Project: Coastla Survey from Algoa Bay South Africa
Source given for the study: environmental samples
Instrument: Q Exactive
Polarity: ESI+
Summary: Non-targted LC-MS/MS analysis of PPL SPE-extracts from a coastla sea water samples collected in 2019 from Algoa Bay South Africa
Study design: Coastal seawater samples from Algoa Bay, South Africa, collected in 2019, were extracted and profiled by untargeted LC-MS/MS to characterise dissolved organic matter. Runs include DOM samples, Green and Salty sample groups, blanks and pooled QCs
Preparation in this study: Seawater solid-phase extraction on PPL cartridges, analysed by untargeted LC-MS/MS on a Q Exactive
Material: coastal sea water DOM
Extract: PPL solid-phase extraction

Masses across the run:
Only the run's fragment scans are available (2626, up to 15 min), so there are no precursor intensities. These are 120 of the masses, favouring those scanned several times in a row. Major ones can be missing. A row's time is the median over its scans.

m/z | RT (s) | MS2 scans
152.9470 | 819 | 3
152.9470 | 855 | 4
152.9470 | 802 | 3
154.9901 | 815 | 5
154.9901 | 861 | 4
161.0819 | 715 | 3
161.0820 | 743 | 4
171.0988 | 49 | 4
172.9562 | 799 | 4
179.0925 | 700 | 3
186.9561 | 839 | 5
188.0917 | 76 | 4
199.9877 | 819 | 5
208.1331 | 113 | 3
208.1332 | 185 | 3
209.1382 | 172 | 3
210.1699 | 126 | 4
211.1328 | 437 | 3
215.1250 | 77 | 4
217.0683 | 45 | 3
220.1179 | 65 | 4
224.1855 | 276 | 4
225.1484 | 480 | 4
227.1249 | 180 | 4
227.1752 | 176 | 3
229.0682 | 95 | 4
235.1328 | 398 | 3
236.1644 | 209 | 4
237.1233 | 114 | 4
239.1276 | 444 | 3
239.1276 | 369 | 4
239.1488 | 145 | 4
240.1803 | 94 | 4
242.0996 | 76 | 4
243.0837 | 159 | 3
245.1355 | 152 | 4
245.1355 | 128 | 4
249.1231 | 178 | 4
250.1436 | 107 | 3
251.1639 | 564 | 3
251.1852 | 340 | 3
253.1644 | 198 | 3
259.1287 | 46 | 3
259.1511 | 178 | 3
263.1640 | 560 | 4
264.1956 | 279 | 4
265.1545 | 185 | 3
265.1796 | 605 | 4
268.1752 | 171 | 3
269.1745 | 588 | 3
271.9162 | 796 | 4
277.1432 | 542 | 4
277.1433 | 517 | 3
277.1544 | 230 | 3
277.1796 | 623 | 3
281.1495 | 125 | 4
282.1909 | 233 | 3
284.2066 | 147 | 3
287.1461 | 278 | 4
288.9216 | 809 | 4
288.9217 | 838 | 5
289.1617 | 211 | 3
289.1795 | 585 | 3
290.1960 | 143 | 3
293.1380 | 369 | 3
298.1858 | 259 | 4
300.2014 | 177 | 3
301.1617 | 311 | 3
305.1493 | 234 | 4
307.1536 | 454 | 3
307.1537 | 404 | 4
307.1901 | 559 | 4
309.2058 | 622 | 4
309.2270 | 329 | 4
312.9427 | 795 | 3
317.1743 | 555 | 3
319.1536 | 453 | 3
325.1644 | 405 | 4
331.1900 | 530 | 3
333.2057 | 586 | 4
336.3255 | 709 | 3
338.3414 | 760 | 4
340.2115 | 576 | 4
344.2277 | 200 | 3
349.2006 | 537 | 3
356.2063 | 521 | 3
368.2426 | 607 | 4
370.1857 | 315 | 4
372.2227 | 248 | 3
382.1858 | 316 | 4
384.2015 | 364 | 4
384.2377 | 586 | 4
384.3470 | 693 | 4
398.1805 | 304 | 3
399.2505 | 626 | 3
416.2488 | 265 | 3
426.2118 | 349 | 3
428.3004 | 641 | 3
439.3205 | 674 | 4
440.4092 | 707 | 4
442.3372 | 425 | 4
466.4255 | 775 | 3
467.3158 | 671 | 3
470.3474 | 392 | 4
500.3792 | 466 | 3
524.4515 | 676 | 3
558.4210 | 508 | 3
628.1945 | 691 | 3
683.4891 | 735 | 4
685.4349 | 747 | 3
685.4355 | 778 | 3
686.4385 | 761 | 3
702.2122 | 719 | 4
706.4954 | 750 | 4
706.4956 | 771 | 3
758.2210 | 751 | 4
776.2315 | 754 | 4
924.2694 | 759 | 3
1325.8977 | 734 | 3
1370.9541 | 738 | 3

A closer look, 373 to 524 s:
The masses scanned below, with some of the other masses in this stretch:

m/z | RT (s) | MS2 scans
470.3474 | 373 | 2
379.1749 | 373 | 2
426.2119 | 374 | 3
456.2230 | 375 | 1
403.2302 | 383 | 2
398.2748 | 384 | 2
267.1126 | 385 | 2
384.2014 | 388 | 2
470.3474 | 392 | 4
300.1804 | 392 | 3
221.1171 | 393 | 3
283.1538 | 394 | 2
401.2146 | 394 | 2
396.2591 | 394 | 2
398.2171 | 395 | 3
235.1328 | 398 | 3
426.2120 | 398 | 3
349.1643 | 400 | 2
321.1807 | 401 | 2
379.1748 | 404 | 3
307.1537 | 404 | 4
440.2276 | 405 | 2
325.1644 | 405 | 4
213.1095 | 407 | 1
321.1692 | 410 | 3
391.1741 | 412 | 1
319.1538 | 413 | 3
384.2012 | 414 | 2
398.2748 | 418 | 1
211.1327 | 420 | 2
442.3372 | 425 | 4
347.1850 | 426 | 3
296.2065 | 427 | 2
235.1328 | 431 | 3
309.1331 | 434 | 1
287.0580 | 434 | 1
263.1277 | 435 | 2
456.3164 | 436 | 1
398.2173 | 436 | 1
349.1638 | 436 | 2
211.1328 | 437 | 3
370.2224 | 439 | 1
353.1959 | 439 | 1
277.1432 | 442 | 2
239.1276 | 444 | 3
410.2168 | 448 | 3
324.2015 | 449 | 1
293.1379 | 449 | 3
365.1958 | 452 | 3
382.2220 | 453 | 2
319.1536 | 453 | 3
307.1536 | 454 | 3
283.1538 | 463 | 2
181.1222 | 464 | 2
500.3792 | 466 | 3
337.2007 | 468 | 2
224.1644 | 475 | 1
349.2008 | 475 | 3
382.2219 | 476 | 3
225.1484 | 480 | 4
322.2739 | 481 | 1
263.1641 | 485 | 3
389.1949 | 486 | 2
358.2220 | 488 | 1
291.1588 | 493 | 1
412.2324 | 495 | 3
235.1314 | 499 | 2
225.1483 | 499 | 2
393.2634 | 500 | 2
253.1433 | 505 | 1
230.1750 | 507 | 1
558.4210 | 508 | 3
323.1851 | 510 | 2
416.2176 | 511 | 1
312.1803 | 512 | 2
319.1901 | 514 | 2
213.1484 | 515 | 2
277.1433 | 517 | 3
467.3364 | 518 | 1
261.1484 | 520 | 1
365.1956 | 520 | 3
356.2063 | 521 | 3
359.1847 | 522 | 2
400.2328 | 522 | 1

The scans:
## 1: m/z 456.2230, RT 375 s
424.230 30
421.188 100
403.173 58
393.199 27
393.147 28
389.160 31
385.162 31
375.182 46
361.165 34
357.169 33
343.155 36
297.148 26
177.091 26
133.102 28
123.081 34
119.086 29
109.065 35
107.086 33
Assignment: Composition C22H34NO9+; not identified further.
Peak formulas, by exact mass: 389.160 = C21H25O7+; 375.182 = C21H27O6+; 361.165 = C20H25O6+; 357.169 = C21H25O5+; 343.155 = C20H23O5+; 297.148 = C19H21O3+; 177.091 = C11H13O2+; 123.081 = C8H11O+; 119.086 = C9H11+; 109.065 = C7H9O+; 107.086 = C8H11+

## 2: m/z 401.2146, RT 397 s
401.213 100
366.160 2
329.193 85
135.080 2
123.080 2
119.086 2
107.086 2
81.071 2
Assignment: Best ion formula, uncertain: C18H34NaO8+.
Peak formulas, by exact mass: 401.213 = C18H34NaO8+ (precursor); 329.193 = C15H30NaO6+
Ranked candidates for C18H34O8 [M+Na]+: CCCCCCC(=O)OCCOCCOCCOCCOCCC(=O)O: 23%; C=CC(=O)OCCOCCOCCOCCOCCOCCOCCC: 5%; other: 72%

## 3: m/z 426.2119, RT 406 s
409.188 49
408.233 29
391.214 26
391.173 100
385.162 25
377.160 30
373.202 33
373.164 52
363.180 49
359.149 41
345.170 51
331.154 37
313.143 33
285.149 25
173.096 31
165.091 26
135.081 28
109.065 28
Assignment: C21H32NO8+; most likely C21H28O8 as [M+NH4]+. No structure assigned.
Peak formulas, by exact mass: 377.160 = C20H25O7+; 373.164 = C21H25O6+; 363.180 = C20H27O6+; 359.149 = C20H23O6+; 345.170 = C20H25O5+; 331.154 = C19H23O5+; 313.143 = C19H21O4+; 285.149 = C18H21O3+; 173.096 = C12H13O+; 165.091 = C10H13O2+; 135.081 = C9H11O+; 109.065 = C7H9O+

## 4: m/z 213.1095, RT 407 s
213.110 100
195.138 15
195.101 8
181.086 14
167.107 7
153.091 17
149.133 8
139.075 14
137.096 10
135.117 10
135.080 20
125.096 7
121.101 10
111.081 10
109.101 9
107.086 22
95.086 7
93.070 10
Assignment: Best ion formula, uncertain: C9H18NaO4+.
Peak formulas, by exact mass: 213.110 = C9H18NaO4+ (precursor); 153.091 = C9H13O2+; 139.075 = C8H11O2+; 137.096 = C9H13O+; 135.080 = C9H11O+; 125.096 = C8H13O+; 121.101 = C9H13+; 111.081 = C7H11O+; 109.101 = C8H13+; 107.086 = C8H11+; 95.086 = C7H11+; 93.070 = C7H9+

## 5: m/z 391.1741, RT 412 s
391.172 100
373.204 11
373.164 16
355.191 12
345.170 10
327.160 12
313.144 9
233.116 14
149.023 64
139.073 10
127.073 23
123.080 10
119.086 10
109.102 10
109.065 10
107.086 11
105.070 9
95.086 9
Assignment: Neutral losses: H2O to 373.164, CH2O2 to 345.170, CH2O2 + H2O to 327.160. Low-mass fragments fit 123.080 C8H11O+, 119.086 C9H11+, 109.102 C8H13+, 109.065 C7H9O+, 107.086 C8H11+, 105.070 C8H9+, 95.086 C7H11+. No formula scored well. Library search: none.

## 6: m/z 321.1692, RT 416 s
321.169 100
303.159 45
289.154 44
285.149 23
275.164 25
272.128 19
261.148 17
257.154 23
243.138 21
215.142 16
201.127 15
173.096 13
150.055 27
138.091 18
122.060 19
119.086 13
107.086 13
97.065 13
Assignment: Composition C18H25O5+; not identified further.
Peak formulas, by exact mass: 321.169 = C18H25O5+ (precursor); 303.159 = C18H23O4+; 285.149 = C18H21O3+; 275.164 = C17H23O3+; 257.154 = C17H21O2+; 243.138 = C16H19O2+; 215.142 = C15H19O+; 201.127 = C14H17O+; 173.096 = C12H13O+; 119.086 = C9H11+; 107.086 = C8H11+; 97.065 = C6H9O+

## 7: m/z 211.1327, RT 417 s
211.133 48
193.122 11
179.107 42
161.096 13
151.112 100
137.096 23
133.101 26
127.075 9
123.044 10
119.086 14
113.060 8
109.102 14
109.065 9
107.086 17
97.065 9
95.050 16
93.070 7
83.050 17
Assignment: Composition C12H19O3+; not identified further.
Peak formulas, by exact mass: 211.133 = C12H19O3+ (precursor); 193.122 = C12H17O2+; 179.107 = C11H15O2+; 161.096 = C11H13O+; 151.112 = C10H15O+; 137.096 = C9H13O+; 127.075 = C7H11O2+; 123.044 = C7H7O2+; 119.086 = C9H11+; 113.060 = C6H9O2+; 109.102 = C8H13+; 109.065 = C7H9O+; 107.086 = C8H11+; 97.065 = C6H9O+; 95.050 = C6H7O+; 93.070 = C7H9+; 83.050 = C5H7O+

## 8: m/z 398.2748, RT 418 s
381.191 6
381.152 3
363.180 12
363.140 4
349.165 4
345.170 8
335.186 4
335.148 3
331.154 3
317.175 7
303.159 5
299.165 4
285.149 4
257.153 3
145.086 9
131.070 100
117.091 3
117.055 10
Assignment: C18H40NO8+; most likely C18H36O8 as [M+NH4]+. No structure assigned.
Peak formulas, by exact mass: 145.086 = C7H13O3+; 131.070 = C6H11O3+; 117.055 = C5H9O3+
Ranked candidates for C18H36O8 [M+NH4]+: CCCCOCCOCCOCCOCCOCCOCCC(=O)OC: 7%; CCCOCCOCCOCCOCCOCCOCCC(=O)OCC (in silico): 6%; other: 87%

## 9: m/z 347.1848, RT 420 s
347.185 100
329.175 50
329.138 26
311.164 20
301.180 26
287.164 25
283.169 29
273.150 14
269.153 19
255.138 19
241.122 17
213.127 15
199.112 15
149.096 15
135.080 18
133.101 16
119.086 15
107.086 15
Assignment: Composition C20H27O5+; not identified further.
Peak formulas, by exact mass: 347.185 = C20H27O5+ (precursor); 329.175 = C20H25O4+; 311.164 = C20H23O3+; 301.180 = C19H25O3+; 287.164 = C18H23O3+; 283.169 = C19H23O2+; 273.150 = C17H21O3+; 269.153 = C18H21O2+; 255.138 = C17H19O2+; 241.122 = C16H17O2+; 213.127 = C15H17O+; 199.112 = C14H15O+; 149.096 = C10H13O+; 135.080 = C9H11O+; 119.086 = C9H11+; 107.086 = C8H11+

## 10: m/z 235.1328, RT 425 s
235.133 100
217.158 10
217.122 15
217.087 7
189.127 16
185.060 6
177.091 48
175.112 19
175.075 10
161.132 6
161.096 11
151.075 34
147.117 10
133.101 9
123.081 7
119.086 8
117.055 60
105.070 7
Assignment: Composition C14H19O3+; not identified further.
Peak formulas, by exact mass: 235.133 = C14H19O3+ (precursor); 217.122 = C14H17O2+; 189.127 = C13H17O+; 177.091 = C11H13O2+; 175.112 = C12H15O+; 175.075 = C11H11O2+; 161.132 = C12H17+; 161.096 = C11H13O+; 151.075 = C9H11O2+; 147.117 = C11H15+; 123.081 = C8H11O+; 119.086 = C9H11+; 117.055 = C5H9O3+; 105.070 = C8H9+

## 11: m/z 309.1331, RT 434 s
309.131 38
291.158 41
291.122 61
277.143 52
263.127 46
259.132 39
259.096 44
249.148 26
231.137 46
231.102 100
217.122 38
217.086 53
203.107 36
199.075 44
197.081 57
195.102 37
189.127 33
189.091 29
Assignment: C16H21O6+; most likely C16H20O6 as [M+H]+. No structure assigned.
Peak formulas, by exact mass: 309.131 = C16H21O6+ (precursor); 263.127 = C15H19O4+; 259.096 = C15H15O4+; 231.102 = C14H15O3+; 217.122 = C14H17O2+; 217.086 = C13H13O3+; 203.107 = C13H15O2+; 199.075 = C13H11O2+; 197.081 = C10H13O4+; 195.102 = C11H15O3+; 189.127 = C13H17O+; 189.091 = C12H13O2+

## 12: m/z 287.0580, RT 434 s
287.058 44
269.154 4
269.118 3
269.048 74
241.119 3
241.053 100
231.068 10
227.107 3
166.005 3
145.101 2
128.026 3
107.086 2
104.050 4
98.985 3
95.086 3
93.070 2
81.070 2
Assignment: C15H11ClN2O2, [M+H]+: Oxazepam or an isomer (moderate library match). O=C1Nc2ccc(Cl)cc2C(c2ccccc2)=NC1O. (Benzodiazepines).
Peak formulas, by exact mass: 287.058 = C15H12ClN2O2+ (precursor); 269.048 = C15H10ClN2O+; 241.053 = C14H10ClN2+; 231.068 = C13H12ClN2+; 166.005 = C8H5ClNO+; 128.026 = C6H7ClN+; 104.050 = C7H6N+

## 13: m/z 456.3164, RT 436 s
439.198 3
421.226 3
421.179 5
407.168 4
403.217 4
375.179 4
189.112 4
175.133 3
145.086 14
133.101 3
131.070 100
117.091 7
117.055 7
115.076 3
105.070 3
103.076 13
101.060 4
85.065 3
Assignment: C21H46NO9+; most likely C21H42O9 as [M+NH4]+. No structure assigned.
Peak formulas, by exact mass: 189.112 = C9H17O4+; 145.086 = C7H13O3+; 131.070 = C6H11O3+; 117.091 = C6H13O2+; 117.055 = C5H9O3+; 103.076 = C5H11O2+

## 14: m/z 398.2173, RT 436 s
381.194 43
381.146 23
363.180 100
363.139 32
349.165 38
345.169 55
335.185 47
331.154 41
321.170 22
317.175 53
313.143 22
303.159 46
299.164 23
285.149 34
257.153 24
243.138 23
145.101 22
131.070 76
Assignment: C20H32NO7+; most likely C20H28O7 as [M+NH4]+. No structure assigned.
Peak formulas, by exact mass: 363.180 = C20H27O6+; 349.165 = C19H25O6+; 345.169 = C20H25O5+; 335.185 = C19H27O5+; 331.154 = C19H23O5+; 321.170 = C18H25O5+; 317.175 = C19H25O4+; 313.143 = C19H21O4+; 303.159 = C18H23O4+; 299.164 = C19H23O3+; 285.149 = C18H21O3+; 257.153 = C17H21O2+; 145.101 = C11H13+; 131.070 = C6H11O3+

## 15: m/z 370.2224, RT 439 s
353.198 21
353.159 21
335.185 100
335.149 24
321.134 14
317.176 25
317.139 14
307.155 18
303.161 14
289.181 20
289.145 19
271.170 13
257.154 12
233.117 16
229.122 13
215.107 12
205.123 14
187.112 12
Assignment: C19H32NO6+; most likely C19H28O6 as [M+NH4]+. No structure assigned.

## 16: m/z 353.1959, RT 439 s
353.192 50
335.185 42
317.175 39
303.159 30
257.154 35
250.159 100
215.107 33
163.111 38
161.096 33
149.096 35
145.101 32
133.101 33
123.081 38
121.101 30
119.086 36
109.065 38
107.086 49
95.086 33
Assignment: Comes out with scan 15, and the two masses fit one molecule, C19H28O6, as [M+NH4]+ there and [M+H]+ here. Without that clue: Neutral losses: H2O to 335.185, 2 H2O to 317.175. Low-mass fragments fit 163.111 C11H15O+, 161.096 C11H13O+, 149.096 C10H13O+, 145.101 C11H13+, 123.081 C8H11O+, 121.101 C9H13+, 119.086 C9H11+, 109.065 C7H9O+, 107.086 C8H11+. No formula scored well. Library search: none.

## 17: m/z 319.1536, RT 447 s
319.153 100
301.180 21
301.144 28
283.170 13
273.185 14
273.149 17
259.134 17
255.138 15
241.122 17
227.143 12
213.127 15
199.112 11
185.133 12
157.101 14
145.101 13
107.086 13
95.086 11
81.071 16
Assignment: C18H23O5+; most likely C18H22O5 as [M+H]+. No structure assigned.
Peak formulas, by exact mass: 319.153 = C18H23O5+ (precursor); 301.144 = C18H21O4+; 273.149 = C17H21O3+; 259.134 = C16H19O3+; 255.138 = C17H19O2+; 241.122 = C16H17O2+; 227.143 = C16H19O+; 213.127 = C15H17O+; 199.112 = C14H15O+; 185.133 = C14H17+; 157.101 = C12H13+; 145.101 = C11H13+; 107.086 = C8H11+; 95.086 = C7H11+; 81.071 = C6H9+

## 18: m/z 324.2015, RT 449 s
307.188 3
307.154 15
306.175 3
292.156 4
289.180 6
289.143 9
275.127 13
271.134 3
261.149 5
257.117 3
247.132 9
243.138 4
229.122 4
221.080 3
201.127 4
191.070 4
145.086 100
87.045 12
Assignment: Best ion formula, uncertain: C14H30NO7+.
Peak formulas, by exact mass: 145.086 = C7H13O3+; 87.045 = C4H7O2+

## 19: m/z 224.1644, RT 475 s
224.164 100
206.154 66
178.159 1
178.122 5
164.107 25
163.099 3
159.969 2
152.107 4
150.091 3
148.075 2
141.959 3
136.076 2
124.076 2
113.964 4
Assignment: C13H22NO2+; most likely C13H21NO2 as [M+H]+. No structure assigned.
Peak formulas, by exact mass: 224.164 = C13H22NO2+ (precursor); 206.154 = C13H20NO+; 178.122 = C11H16NO+; 164.107 = C10H14NO+; 152.107 = C9H14NO+; 150.091 = C9H12NO+

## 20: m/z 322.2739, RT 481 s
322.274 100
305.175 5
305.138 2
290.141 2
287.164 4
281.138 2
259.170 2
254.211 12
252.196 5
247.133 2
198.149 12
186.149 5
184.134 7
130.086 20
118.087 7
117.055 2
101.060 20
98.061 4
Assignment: C20H36NO2+; most likely C20H35NO2 as [M+H]+. No structure assigned.
Peak formulas, by exact mass: 322.274 = C20H36NO2+ (precursor); 254.211 = C15H28NO2+; 252.196 = C15H26NO2+; 198.149 = C11H20NO2+; 186.149 = C10H20NO2+; 184.134 = C10H18NO2+; 130.086 = C6H12NO2+; 118.087 = C5H12NO2+; 101.060 = C5H9O2+; 98.061 = C5H8NO+

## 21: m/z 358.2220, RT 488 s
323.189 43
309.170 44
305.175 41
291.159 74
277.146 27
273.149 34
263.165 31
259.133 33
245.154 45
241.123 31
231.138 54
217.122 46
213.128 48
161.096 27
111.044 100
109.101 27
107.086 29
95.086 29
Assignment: Best ion formula, uncertain: C18H32NO6+.
Peak formulas, by exact mass: 309.170 = C17H25O5+; 305.175 = C18H25O4+; 291.159 = C17H23O4+; 273.149 = C17H21O3+; 263.165 = C16H23O3+; 259.133 = C16H19O3+; 245.154 = C16H21O2+; 241.123 = C16H17O2+; 231.138 = C15H19O2+; 213.128 = C15H17O+; 161.096 = C11H13O+; 111.044 = C6H7O2+; 109.101 = C8H13+; 107.086 = C8H11+; 95.086 = C7H11+

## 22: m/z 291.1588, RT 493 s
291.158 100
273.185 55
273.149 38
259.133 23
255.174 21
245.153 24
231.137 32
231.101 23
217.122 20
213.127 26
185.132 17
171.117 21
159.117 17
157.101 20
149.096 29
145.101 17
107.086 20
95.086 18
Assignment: Composition C17H23O4+; not identified further.
Peak formulas, by exact mass: 291.158 = C17H23O4+ (precursor); 273.149 = C17H21O3+; 259.133 = C16H19O3+; 245.153 = C16H21O2+; 231.137 = C15H19O2+; 231.101 = C14H15O3+; 217.122 = C14H17O2+; 213.127 = C15H17O+; 185.132 = C14H17+; 171.117 = C13H15+; 159.117 = C12H15+; 157.101 = C12H13+; 149.096 = C10H13O+; 145.101 = C11H13+; 107.086 = C8H11+; 95.086 = C7H11+

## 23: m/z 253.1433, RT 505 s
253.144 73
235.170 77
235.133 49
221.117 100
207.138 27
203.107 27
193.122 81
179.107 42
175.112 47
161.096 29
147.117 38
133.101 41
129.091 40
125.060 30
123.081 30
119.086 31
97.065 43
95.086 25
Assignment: Composition C14H21O4+; not identified further.
Peak formulas, by exact mass: 253.144 = C14H21O4+ (precursor); 235.133 = C14H19O3+; 221.117 = C13H17O3+; 207.138 = C13H19O2+; 203.107 = C13H15O2+; 193.122 = C12H17O2+; 179.107 = C11H15O2+; 175.112 = C12H15O+; 161.096 = C11H13O+; 147.117 = C11H15+; 129.091 = C7H13O2+; 125.060 = C7H9O2+; 123.081 = C8H11O+; 119.086 = C9H11+; 97.065 = C6H9O+; 95.086 = C7H11+

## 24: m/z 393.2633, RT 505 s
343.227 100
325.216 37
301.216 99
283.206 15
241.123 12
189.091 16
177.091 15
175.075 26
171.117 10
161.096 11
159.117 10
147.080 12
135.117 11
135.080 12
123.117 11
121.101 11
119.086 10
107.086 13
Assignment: Best ion formula, uncertain: C23H37O5+.
Peak formulas, by exact mass: 343.227 = C22H31O3+; 325.216 = C22H29O2+; 301.216 = C20H29O2+; 283.206 = C20H27O+; 189.091 = C12H13O2+; 177.091 = C11H13O2+; 175.075 = C11H11O2+; 171.117 = C13H15+; 161.096 = C11H13O+; 159.117 = C12H15+; 147.080 = C10H11O+; 135.117 = C10H15+; 135.080 = C9H11O+; 123.117 = C9H15+; 121.101 = C9H13+; 119.086 = C9H11+; 107.086 = C8H11+

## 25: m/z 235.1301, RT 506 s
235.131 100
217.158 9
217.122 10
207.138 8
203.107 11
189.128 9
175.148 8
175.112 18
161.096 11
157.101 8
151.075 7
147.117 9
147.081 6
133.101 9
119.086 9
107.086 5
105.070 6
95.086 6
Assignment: C12H20NaO3+; most likely C12H20O3 as [M+Na]+. No structure assigned. A better scan would help confirm this.
Peak formulas, by exact mass: 235.131 = C12H20NaO3+ (precursor); 175.112 = C12H15O+; 161.096 = C11H13O+; 157.101 = C12H13+; 151.075 = C9H11O2+; 147.117 = C11H15+; 147.081 = C10H11O+; 119.086 = C9H11+; 107.086 = C8H11+; 105.070 = C8H9+; 95.086 = C7H11+

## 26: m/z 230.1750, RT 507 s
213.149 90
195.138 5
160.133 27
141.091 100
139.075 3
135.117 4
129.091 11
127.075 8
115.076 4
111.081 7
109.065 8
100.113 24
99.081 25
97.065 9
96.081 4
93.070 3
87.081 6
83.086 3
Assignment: Composition C12H24NO3+; not identified further.
Peak formulas, by exact mass: 213.149 = C12H21O3+; 195.138 = C12H19O2+; 160.133 = C8H18NO2+; 141.091 = C8H13O2+; 129.091 = C7H13O2+; 127.075 = C7H11O2+; 115.076 = C6H11O2+; 111.081 = C7H11O+; 109.065 = C7H9O+; 99.081 = C6H11O+; 97.065 = C6H9O+; 87.081 = C5H11O+

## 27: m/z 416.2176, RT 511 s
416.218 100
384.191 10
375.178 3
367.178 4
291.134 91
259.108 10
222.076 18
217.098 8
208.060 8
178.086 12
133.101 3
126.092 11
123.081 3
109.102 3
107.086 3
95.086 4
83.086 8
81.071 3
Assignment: C22H30N3O5+; most likely C22H29N3O5 as [M+H]+. No structure assigned.
Peak formulas, by exact mass: 416.218 = C22H30N3O5+ (precursor); 384.191 = C21H26N3O4+; 291.134 = C15H19N2O4+; 259.108 = C14H15N2O3+; 222.076 = C11H12NO4+; 217.098 = C12H13N2O2+; 208.060 = C10H10NO4+; 178.086 = C10H12NO2+; 126.092 = C7H12NO+; 83.086 = C6H11+

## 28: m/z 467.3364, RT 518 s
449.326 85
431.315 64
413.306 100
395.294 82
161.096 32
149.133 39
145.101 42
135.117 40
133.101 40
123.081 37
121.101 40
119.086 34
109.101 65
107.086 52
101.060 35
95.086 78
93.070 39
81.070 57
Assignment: Composition C27H47O6+; not identified further.
Peak formulas, by exact mass: 449.326 = C27H45O5+; 431.315 = C27H43O4+; 413.306 = C27H41O3+; 395.294 = C27H39O2+; 161.096 = C11H13O+; 149.133 = C11H17+; 145.101 = C11H13+; 135.117 = C10H15+; 123.081 = C8H11O+; 121.101 = C9H13+; 119.086 = C9H11+; 109.101 = C8H13+; 107.086 = C8H11+; 101.060 = C5H9O2+; 95.086 = C7H11+; 93.070 = C7H9+; 81.070 = C6H9+

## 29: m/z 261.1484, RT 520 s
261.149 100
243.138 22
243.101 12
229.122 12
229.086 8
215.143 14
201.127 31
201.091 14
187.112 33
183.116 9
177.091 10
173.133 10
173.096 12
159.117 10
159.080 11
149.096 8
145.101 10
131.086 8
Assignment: Composition C16H21O3+; not identified further.
Peak formulas, by exact mass: 261.149 = C16H21O3+ (precursor); 243.138 = C16H19O2+; 229.122 = C15H17O2+; 215.143 = C15H19O+; 201.127 = C14H17O+; 201.091 = C13H13O2+; 187.112 = C13H15O+; 183.116 = C14H15+; 177.091 = C11H13O2+; 173.133 = C13H17+; 173.096 = C12H13O+; 159.117 = C12H15+; 159.080 = C11H11O+; 149.096 = C10H13O+; 145.101 = C11H13+; 131.086 = C10H11+

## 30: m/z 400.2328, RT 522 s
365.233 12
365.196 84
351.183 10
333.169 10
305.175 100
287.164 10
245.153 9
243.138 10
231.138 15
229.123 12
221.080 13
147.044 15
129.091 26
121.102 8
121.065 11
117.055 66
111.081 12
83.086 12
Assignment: C20H34NO7+; most likely C20H30O7 as [M+NH4]+. No structure assigned.
Peak formulas, by exact mass: 365.196 = C20H29O6+; 333.169 = C19H25O5+; 305.175 = C18H25O4+; 287.164 = C18H23O3+; 147.044 = C9H7O2+; 129.091 = C7H13O2+; 121.102 = C9H13+; 121.065 = C8H9O+; 117.055 = C5H9O3+; 111.081 = C7H11O+; 83.086 = C6H11+

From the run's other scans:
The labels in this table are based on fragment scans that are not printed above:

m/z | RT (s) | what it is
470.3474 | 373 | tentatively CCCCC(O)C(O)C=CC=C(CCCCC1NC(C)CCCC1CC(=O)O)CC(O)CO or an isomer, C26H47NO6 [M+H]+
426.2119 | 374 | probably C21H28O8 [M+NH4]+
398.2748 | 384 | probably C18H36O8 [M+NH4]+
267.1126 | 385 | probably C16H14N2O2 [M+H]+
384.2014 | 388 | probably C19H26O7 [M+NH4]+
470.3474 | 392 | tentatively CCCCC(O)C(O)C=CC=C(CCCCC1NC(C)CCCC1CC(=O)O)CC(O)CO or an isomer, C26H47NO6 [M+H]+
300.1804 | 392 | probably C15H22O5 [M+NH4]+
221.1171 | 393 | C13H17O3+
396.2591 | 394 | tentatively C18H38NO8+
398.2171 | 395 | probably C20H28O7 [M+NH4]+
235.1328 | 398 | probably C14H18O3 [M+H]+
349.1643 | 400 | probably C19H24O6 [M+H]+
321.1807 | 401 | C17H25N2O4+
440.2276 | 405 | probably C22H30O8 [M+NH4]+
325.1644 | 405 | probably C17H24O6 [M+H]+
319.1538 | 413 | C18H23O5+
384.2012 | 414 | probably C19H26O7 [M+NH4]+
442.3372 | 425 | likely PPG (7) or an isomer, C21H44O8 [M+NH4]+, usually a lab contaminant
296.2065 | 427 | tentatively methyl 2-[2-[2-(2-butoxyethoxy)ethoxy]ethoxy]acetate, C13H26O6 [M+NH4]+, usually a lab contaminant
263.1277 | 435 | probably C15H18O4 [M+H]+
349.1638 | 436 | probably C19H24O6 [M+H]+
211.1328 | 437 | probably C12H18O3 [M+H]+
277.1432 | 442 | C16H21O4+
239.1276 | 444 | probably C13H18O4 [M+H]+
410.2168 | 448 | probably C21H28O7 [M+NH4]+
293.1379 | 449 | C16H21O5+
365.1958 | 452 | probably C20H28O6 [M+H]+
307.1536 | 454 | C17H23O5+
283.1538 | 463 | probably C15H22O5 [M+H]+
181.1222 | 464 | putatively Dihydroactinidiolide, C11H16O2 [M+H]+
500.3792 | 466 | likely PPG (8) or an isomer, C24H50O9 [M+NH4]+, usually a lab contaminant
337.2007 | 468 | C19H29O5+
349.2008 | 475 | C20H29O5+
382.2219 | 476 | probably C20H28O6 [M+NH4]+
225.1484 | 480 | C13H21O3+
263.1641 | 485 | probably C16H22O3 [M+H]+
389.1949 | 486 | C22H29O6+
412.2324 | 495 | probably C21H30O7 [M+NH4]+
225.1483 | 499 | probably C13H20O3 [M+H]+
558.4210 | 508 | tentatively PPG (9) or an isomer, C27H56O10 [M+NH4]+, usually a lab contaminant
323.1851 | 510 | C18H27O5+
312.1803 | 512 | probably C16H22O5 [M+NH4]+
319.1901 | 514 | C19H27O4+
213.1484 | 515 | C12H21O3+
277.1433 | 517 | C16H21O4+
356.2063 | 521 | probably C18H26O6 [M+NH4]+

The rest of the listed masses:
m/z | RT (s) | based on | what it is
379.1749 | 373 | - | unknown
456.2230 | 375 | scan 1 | C22H34NO9+
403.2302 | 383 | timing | probably [M+Na]+ of the molecule that gives 398.2748 (C18H36O8)
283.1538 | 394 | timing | probably [M+H]+ of the molecule that gives 300.1804 (C15H22O5)
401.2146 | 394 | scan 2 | tentatively C18H34NaO8+
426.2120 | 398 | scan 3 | probably C21H28O8 [M+NH4]+
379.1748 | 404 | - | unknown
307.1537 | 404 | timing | probably [M+H-H2O]+ of the molecule that gives 325.1644 (C17H24O6)
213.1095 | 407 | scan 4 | tentatively C9H18NaO4+
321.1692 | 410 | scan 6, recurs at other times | C18H25O5+ (perhaps background, or a peak's tail)
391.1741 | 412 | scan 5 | unknown
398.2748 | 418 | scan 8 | probably C18H36O8 [M+NH4]+
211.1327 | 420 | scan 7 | C12H19O3+
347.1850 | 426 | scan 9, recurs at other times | C20H27O5+ (perhaps background, or a peak's tail)
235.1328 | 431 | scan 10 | C14H19O3+
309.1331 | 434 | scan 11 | probably C16H20O6 [M+H]+
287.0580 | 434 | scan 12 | tentatively Oxazepam or an isomer, C15H11ClN2O2 [M+H]+
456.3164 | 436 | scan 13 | probably C21H42O9 [M+NH4]+
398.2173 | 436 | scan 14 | probably C20H28O7 [M+NH4]+
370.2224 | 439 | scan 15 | probably C19H28O6 [M+NH4]+
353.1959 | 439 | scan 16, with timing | probably [M+H]+ of the molecule that gives 370.2224 (C19H28O6)
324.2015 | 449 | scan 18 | tentatively C14H30NO7+
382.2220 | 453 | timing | probably [M+NH4]+ of the molecule that gives 365.1958 (C20H28O6)
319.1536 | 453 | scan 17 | probably C18H22O5 [M+H]+
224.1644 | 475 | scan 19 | probably C13H21NO2 [M+H]+
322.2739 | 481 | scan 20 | probably C20H35NO2 [M+H]+
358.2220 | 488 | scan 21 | tentatively C18H32NO6+
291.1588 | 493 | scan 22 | C17H23O4+
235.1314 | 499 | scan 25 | probably C12H20O3 [M+Na]+
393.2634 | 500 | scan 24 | tentatively C23H37O5+
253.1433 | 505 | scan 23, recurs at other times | C14H21O4+ (perhaps background, or a peak's tail)
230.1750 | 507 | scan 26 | C12H24NO3+
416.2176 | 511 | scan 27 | probably C22H29N3O5 [M+H]+
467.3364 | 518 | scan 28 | C27H47O6+
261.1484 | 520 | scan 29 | C16H21O3+
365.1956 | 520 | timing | probably [M+H-H2O]+ of the molecule that gives 400.2328 (C20H30O7)
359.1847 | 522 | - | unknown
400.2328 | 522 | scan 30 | probably C20H30O7 [M+NH4]+

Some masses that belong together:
- At 384 s, 2 masses probably come from one molecule, C18H36O8: 398.2748 [M+NH4]+ and 403.2302 [M+Na]+.
- At 392 s, 2 masses probably come from one molecule, C15H22O5: 300.1804 [M+NH4]+ and 283.1538 [M+H]+.
- At 405 s, 2 masses probably come from one molecule, C17H24O6: 325.1644 [M+H]+ and 307.1537 [M+H-H2O]+.
- At 439 s, 2 masses probably come from one molecule, C19H28O6: 370.2224 [M+NH4]+ and 353.1959 [M+H]+.
- At 452 s, 2 masses probably come from one molecule, C20H28O6: 365.1958 [M+H]+ and 382.2220 [M+NH4]+.
- At 522 s, 2 masses probably come from one molecule, C20H30O7: 400.2328 [M+NH4]+ and 365.1956 [M+H-H2O]+.